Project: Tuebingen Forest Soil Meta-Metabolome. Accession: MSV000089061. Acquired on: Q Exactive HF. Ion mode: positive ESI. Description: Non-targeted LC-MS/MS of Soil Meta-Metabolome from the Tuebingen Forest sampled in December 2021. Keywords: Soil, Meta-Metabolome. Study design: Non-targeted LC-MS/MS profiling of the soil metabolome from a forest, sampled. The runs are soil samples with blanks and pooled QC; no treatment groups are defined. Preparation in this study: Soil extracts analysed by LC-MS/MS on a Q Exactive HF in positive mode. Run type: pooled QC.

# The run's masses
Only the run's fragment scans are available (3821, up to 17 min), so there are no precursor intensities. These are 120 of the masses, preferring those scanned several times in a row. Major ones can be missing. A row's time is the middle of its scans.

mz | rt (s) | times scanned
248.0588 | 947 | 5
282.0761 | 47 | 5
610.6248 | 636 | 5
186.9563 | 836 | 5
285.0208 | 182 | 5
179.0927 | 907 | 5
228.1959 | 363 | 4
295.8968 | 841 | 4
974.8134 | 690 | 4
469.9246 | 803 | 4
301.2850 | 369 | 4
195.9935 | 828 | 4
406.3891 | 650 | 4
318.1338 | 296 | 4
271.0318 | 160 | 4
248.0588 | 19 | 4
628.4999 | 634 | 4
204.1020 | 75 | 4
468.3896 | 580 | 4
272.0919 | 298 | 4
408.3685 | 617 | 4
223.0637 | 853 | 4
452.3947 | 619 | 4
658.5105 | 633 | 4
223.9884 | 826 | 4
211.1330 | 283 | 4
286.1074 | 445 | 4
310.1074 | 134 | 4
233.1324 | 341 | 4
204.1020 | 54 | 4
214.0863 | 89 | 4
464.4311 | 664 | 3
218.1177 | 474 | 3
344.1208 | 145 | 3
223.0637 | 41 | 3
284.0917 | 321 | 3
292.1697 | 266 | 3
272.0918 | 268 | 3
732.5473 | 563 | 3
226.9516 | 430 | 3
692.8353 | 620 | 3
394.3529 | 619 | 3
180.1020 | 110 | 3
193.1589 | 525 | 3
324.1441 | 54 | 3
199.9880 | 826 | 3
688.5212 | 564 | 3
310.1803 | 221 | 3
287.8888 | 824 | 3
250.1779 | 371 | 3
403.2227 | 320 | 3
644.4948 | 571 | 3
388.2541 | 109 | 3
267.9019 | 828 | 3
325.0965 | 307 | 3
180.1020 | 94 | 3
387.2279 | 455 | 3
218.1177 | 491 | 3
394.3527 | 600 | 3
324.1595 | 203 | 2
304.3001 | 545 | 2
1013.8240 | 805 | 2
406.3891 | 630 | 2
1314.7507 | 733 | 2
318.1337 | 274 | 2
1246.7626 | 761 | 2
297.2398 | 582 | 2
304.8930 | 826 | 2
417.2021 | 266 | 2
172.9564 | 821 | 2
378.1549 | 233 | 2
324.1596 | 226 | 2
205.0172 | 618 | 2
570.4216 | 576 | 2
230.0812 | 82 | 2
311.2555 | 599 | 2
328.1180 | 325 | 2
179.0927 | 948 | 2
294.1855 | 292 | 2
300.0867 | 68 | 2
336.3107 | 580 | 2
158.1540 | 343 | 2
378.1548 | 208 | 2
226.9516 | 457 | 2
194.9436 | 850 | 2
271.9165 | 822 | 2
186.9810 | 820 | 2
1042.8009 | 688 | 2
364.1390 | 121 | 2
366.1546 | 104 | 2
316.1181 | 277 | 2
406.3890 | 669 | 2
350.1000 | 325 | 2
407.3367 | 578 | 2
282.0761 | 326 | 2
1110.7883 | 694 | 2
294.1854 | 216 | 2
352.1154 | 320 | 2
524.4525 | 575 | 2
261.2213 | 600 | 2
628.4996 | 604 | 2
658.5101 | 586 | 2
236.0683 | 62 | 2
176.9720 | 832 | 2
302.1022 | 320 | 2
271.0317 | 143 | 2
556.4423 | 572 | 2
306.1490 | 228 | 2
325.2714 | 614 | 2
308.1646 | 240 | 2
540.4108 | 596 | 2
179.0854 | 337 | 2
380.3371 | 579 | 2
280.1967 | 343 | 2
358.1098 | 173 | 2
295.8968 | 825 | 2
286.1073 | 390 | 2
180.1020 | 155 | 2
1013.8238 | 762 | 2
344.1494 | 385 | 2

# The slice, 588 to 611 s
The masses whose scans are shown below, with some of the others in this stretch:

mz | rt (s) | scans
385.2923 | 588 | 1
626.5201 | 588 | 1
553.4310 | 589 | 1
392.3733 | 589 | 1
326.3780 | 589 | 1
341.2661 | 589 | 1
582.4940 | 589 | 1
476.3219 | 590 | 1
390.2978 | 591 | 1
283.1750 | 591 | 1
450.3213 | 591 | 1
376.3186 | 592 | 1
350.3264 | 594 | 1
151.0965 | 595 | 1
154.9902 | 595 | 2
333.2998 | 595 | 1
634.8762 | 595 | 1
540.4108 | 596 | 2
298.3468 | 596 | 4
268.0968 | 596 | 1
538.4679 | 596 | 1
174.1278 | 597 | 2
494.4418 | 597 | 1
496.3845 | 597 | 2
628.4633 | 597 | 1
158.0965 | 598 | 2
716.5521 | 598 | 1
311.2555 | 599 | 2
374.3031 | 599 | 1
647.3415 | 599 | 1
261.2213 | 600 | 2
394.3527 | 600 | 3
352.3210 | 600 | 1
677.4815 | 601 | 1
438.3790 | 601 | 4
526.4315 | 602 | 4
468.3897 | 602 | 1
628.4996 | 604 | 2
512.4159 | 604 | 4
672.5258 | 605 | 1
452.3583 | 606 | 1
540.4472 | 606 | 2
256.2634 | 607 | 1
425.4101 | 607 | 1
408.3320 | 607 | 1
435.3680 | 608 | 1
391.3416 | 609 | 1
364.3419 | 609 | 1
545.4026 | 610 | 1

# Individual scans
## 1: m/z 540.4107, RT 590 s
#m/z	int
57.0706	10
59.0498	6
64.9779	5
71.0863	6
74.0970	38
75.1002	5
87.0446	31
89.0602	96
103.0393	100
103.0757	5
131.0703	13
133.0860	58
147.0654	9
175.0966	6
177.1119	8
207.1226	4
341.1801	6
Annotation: Ion formula probably C27H58NO9+.
Peak formulas, by exact mass: m/z 57.0706 C4H9+ | m/z 59.0498 C3H7O+ | m/z 71.0863 C5H11+ | m/z 87.0446 C4H7O2+ | m/z 89.0602 C4H9O2+ | m/z 103.0393 C4H7O3+ | m/z 103.0757 C5H11O2+ | m/z 131.0703 C6H11O3+ | m/z 133.0860 C6H13O3+ | m/z 147.0654 C6H11O4+ | m/z 175.0966 C8H15O4+ | m/z 177.1119 C8H17O4+ | m/z 207.1226 C9H19O5+

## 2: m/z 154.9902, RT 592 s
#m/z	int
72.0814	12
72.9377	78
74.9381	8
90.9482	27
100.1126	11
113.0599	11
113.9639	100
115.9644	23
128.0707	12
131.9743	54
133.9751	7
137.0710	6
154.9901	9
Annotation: Reads as inorganic or metal-containing ion.

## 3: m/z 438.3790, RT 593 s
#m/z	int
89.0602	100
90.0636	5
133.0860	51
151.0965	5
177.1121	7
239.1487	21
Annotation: Likely formula C23H48O6 ([M+NH4]+, ion C23H52NO6+). Likely class: Organooxygen compounds.
Structure candidates for C23H48O6 [M+NH4]+, most likely first: 2-[2-[2-[2-(2-tridecoxyethoxy)ethoxy]ethoxy]ethoxy]ethanol, CCCCCCCCCCCCCOCCOCCOCCOCCOCCO 20% | CCCCCCCCCCCC(C)OCCOCCOCCOCCOCCO (in silico) 11% | other 69%
Peak formulas, by exact mass: m/z 151.0965 C6H15O4+ | m/z 239.1487 C10H23O6+

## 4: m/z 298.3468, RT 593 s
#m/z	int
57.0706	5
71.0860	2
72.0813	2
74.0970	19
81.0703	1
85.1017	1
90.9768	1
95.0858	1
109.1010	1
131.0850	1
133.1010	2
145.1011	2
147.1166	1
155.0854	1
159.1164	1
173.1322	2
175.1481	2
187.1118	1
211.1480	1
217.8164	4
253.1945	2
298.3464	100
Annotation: Ion formula C20H44N+; adduct and structure open. Likely class: Organonitrogen compounds.
Peak formulas, by exact mass: m/z 57.0706 C4H9+ | m/z 71.0860 C5H11+ | m/z 72.0813 C4H10N+ | m/z 74.0970 C4H12N+ | m/z 85.1017 C6H13+ | m/z 298.3464 C20H44N+ precursor

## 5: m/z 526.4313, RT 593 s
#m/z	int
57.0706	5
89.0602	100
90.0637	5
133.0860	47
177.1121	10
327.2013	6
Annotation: Likely formula C27H56O8 ([M+NH4]+, ion C27H60NO8+). Likely class: Organooxygen compounds.
Structure candidates for C27H56O8 [M+NH4]+, most likely first: CCCCCCCCCCCCCOCCOCCOCCOCCOCCOCCOCCO 19% | CCCCCCCCCCCC(C)OCCOCCOCCOCCOCCOCCOCCO (in silico) 10% | other 71%
Peak formulas, by exact mass: m/z 57.0706 C4H9+ | m/z 327.2013 C14H31O8+

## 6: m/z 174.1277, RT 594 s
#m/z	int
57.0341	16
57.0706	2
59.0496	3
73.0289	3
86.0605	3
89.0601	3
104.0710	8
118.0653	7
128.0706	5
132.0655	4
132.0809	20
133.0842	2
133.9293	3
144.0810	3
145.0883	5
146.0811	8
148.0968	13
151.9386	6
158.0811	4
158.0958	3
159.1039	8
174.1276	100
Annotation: Ion formula probably C12H16N+.

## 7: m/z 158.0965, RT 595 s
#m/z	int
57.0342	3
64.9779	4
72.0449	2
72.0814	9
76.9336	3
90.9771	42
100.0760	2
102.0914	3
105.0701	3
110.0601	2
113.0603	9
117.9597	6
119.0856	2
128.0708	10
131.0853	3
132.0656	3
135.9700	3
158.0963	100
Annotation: By mass alone: 131.0853 C10H11+, 105.0701 C8H9+. Formula: undetermined. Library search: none.

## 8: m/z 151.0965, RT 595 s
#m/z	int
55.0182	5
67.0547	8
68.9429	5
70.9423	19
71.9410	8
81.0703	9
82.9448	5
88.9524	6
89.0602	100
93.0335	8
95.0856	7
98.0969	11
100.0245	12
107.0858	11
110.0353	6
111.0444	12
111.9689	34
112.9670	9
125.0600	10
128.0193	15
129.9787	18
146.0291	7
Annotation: Likely formula C6H14O4 ([M+H]+, ion C6H15O4+). Some main peaks are unassigned, so the spectrum may be mixed.

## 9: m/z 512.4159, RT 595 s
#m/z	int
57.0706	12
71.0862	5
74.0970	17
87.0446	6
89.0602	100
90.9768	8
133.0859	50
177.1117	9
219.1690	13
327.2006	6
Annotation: [M+NH4]+ of C26H54O8; a weak lead is Dodecylheptaglycol, CCCCCCCCCCCCOCCOCCOCCOCCOCCOCCOCCO or something close to it. Likely class: Organooxygen compounds.
Peak formulas, by exact mass: m/z 57.0706 C4H9+ | m/z 71.0862 C5H11+ | m/z 87.0446 C4H7O2+ | m/z 89.0602 C4H9O2+ | m/z 133.0859 C6H13O3+ | m/z 177.1117 C8H17O4+

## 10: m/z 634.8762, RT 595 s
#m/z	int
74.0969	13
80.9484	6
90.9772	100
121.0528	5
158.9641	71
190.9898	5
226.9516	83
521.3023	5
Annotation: Reads as salt cluster ion.

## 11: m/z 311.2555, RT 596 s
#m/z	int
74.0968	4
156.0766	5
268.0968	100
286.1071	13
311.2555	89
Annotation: Ion formula C17H36NaO3+; adduct and structure open. Another ion of the same compound would help confirm this. Some main peaks are unassigned, so the spectrum may be mixed.

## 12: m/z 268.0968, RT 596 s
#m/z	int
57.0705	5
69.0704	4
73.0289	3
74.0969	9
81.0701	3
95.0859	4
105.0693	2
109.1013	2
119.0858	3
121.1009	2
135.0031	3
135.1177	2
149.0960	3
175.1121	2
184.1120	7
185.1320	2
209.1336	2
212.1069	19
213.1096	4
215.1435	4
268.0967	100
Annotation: Ion formula C16H14NO3+; adduct and structure open.

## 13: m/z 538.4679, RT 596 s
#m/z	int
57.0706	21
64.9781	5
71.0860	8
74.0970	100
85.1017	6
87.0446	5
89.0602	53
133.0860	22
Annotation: Ion formula probably C29H64NO7+.
Peak formulas, by exact mass: m/z 57.0706 C4H9+ | m/z 71.0860 C5H11+ | m/z 85.1017 C6H13+ | m/z 87.0446 C4H7O2+

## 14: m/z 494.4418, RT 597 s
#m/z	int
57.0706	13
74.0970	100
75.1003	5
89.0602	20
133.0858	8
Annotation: Ion formula probably C27H60NO6+.
Peak formulas, by exact mass: m/z 57.0706 C4H9+

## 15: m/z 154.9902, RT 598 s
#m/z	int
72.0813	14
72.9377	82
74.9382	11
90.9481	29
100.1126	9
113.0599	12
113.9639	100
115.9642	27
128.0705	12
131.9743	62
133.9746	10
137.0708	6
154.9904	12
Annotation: Reads as inorganic or metal-containing ion.

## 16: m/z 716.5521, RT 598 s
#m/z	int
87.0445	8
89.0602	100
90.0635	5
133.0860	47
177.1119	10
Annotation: Likely formula C36H74O12 ([M+NH4]+, ion C36H78NO12+). Likely class: Organooxygen compounds.
Structure candidates for C36H74O12 [M+NH4]+, most likely first: CCCCCCCCCCCCCCOCCOCCOCCOCCOCCOCCOCCOCCOCCOCCOCCO 46% | other 54%
Peak formulas, by exact mass: m/z 87.0445 C4H7O2+ | m/z 89.0602 C4H9O2+ | m/z 133.0860 C6H13O3+ | m/z 177.1119 C8H17O4+

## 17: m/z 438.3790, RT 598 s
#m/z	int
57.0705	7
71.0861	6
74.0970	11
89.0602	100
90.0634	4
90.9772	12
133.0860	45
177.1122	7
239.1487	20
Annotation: Likely formula C23H48O6 ([M+NH4]+, ion C23H52NO6+). Likely class: Organooxygen compounds.
Structure candidates for C23H48O6 [M+NH4]+, most likely first: 2-[2-[2-[2-(2-tridecoxyethoxy)ethoxy]ethoxy]ethoxy]ethanol, CCCCCCCCCCCCCOCCOCCOCCOCCOCCO 13% | CCCCCCCCCCCC(C)OCCOCCOCCOCCOCCO (in silico) 8% | CCCCCCCC(CCCCC)OCCOCCOCCOCCOCCO 3% | other 76%
Peak formulas, by exact mass: m/z 57.0705 C4H9+ | m/z 71.0861 C5H11+ | m/z 239.1487 C10H23O6+

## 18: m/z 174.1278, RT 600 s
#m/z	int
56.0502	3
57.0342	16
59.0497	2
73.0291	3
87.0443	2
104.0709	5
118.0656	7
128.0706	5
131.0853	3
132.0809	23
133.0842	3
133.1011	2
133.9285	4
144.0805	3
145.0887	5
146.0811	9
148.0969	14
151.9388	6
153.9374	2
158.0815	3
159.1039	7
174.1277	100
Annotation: Ion formula probably C12H16N+.

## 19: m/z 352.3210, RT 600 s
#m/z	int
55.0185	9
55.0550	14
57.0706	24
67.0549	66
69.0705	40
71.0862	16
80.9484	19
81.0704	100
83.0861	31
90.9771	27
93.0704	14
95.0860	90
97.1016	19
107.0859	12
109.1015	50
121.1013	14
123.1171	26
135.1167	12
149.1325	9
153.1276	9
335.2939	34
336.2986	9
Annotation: Ion formula C22H42NO2+; adduct and structure open.
Peak formulas, by exact mass: m/z 55.0185 C3H3O+ | m/z 55.0550 C4H7+ | m/z 57.0706 C4H9+ | m/z 67.0549 C5H7+ | m/z 69.0705 C5H9+ | m/z 71.0862 C5H11+ | m/z 81.0704 C6H9+ | m/z 83.0861 C6H11+ | m/z 93.0704 C7H9+ | m/z 95.0860 C7H11+ | m/z 97.1016 C7H13+ | m/z 107.0859 C8H11+ | m/z 109.1015 C8H13+ | m/z 121.1013 C9H13+ | m/z 123.1171 C9H15+ | m/z 135.1167 C10H15+ | m/z 149.1325 C11H17+ | m/z 153.1276 C10H17O+

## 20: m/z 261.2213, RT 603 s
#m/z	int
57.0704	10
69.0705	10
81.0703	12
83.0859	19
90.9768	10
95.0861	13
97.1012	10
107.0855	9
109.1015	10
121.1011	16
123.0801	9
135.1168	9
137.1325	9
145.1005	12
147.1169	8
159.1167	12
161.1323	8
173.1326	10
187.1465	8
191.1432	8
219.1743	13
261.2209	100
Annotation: Ion formula C18H29O+; adduct and structure open.
Peak formulas, by exact mass: m/z 57.0704 C4H9+ | m/z 69.0705 C5H9+ | m/z 81.0703 C6H9+ | m/z 83.0859 C6H11+ | m/z 95.0861 C7H11+ | m/z 97.1012 C7H13+ | m/z 107.0855 C8H11+ | m/z 109.1015 C8H13+ | m/z 121.1011 C9H13+ | m/z 123.0801 C8H11O+ | m/z 135.1168 C10H15+ | m/z 137.1325 C10H17+ | m/z 145.1005 C11H13+ | m/z 147.1169 C11H15+ | m/z 159.1167 C12H15+ | m/z 161.1323 C12H17+ | m/z 173.1326 C13H17+ (loss of C5H12O) | m/z 191.1432 C13H19O+ (loss of C5H10) | m/z 219.1743 C15H23O+ (loss of C3H6) | m/z 261.2209 C18H29O+ precursor

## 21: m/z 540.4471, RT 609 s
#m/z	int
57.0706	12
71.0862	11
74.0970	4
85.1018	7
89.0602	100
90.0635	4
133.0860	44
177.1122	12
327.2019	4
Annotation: Likely formula C28H58O8 ([M+NH4]+, ion C28H62NO8+). Likely class: Organooxygen compounds.
Structure candidates for C28H58O8 [M+NH4]+, most likely first: CCCCCCCCCCCCCCOCCOCCOCCOCCOCCOCCOCCO 38% | CCCCCCCCCCCCC(C)OCCOCCOCCOCCOCCOCCOCCO (in silico) 8% | other 54%
Peak formulas, by exact mass: m/z 57.0706 C4H9+ | m/z 71.0862 C5H11+ | m/z 85.1018 C6H13+ | m/z 327.2019 C14H31O8+

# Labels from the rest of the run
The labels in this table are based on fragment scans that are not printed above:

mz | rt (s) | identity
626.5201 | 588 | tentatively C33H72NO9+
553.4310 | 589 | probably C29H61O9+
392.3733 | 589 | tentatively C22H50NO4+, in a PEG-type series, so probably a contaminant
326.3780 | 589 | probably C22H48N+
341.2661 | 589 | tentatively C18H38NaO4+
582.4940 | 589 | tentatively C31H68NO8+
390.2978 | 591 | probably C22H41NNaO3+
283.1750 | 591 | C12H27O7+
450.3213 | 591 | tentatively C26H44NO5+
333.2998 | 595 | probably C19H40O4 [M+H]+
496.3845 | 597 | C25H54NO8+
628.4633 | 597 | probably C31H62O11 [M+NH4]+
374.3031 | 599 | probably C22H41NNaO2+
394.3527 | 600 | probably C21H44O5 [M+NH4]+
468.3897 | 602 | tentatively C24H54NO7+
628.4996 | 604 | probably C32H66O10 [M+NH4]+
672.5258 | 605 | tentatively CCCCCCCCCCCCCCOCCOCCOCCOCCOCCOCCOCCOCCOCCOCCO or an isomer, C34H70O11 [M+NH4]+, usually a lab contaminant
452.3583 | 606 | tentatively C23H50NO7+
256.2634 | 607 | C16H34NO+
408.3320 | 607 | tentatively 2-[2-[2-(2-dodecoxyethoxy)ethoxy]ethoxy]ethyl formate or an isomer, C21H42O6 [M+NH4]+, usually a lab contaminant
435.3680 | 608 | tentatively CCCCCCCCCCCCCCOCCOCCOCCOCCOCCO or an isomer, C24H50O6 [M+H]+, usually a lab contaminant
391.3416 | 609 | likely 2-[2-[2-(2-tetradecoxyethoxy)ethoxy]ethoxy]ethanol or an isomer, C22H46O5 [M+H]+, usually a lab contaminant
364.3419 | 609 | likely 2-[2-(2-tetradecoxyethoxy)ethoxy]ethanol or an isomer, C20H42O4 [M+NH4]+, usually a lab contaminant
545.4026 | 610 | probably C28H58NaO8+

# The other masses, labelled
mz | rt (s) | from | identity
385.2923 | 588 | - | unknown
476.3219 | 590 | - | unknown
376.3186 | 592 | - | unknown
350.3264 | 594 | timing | probably [M+NH4]+ of the molecule that gives 333.2998 (C19H40O4)
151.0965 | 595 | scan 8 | probably C6H14O4 [M+H]+ (the spectrum may be mixed)
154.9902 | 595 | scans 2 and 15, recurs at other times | probably an inorganic or metal-containing ion (perhaps background, or a peak's tail)
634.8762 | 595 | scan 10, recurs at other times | probably a salt cluster ion (perhaps background, or a peak's tail)
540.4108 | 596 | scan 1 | tentatively C27H58NO9+
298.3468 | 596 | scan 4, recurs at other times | C20H44N+ (perhaps background, or a peak's tail)
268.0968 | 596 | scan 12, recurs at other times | probably C16H14NO3+ (perhaps background, or a peak's tail)
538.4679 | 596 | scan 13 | tentatively C29H64NO7+
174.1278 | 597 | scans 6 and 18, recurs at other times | tentatively C12H16N+ (perhaps background, or a peak's tail)
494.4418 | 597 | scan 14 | tentatively C27H60NO6+
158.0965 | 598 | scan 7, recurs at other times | unknown (perhaps background, or a peak's tail)
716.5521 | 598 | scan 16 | probably C36H74O12 [M+NH4]+
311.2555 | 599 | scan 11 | probably C17H36NaO3+ (the spectrum may be mixed)
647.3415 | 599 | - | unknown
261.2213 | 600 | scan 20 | C18H29O+
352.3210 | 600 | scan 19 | C22H42NO2+
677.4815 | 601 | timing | probably [M+Na]+ of the molecule that gives 672.5258 (C34H70O11), usually a lab contaminant
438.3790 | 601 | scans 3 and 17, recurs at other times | probably C23H48O6 [M+NH4]+ (perhaps background, or a peak's tail)
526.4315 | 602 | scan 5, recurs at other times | probably C27H56O8 [M+NH4]+ (perhaps background, or a peak's tail)
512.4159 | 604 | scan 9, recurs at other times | tentatively Dodecylheptaglycol or an isomer, C26H54O8 [M+NH4]+, usually a lab contaminant (perhaps background, or a peak's tail)
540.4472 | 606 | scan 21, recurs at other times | probably C28H58O8 [M+NH4]+ (perhaps background, or a peak's tail)
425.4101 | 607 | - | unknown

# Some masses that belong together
- At 595 s, 2 masses probably come from one molecule, C19H40O4: 333.2998 [M+H]+ and 350.3264 [M+NH4]+.
- At 605 s, 2 masses probably come from one molecule, tentatively CCCCCCCCCCCCCCOCCOCCOCCOCCOCCOCCOCCOCCOCCOCCO or an isomer (C34H70O11), usually a lab contaminant: 672.5258 [M+NH4]+ and 677.4815 [M+Na]+.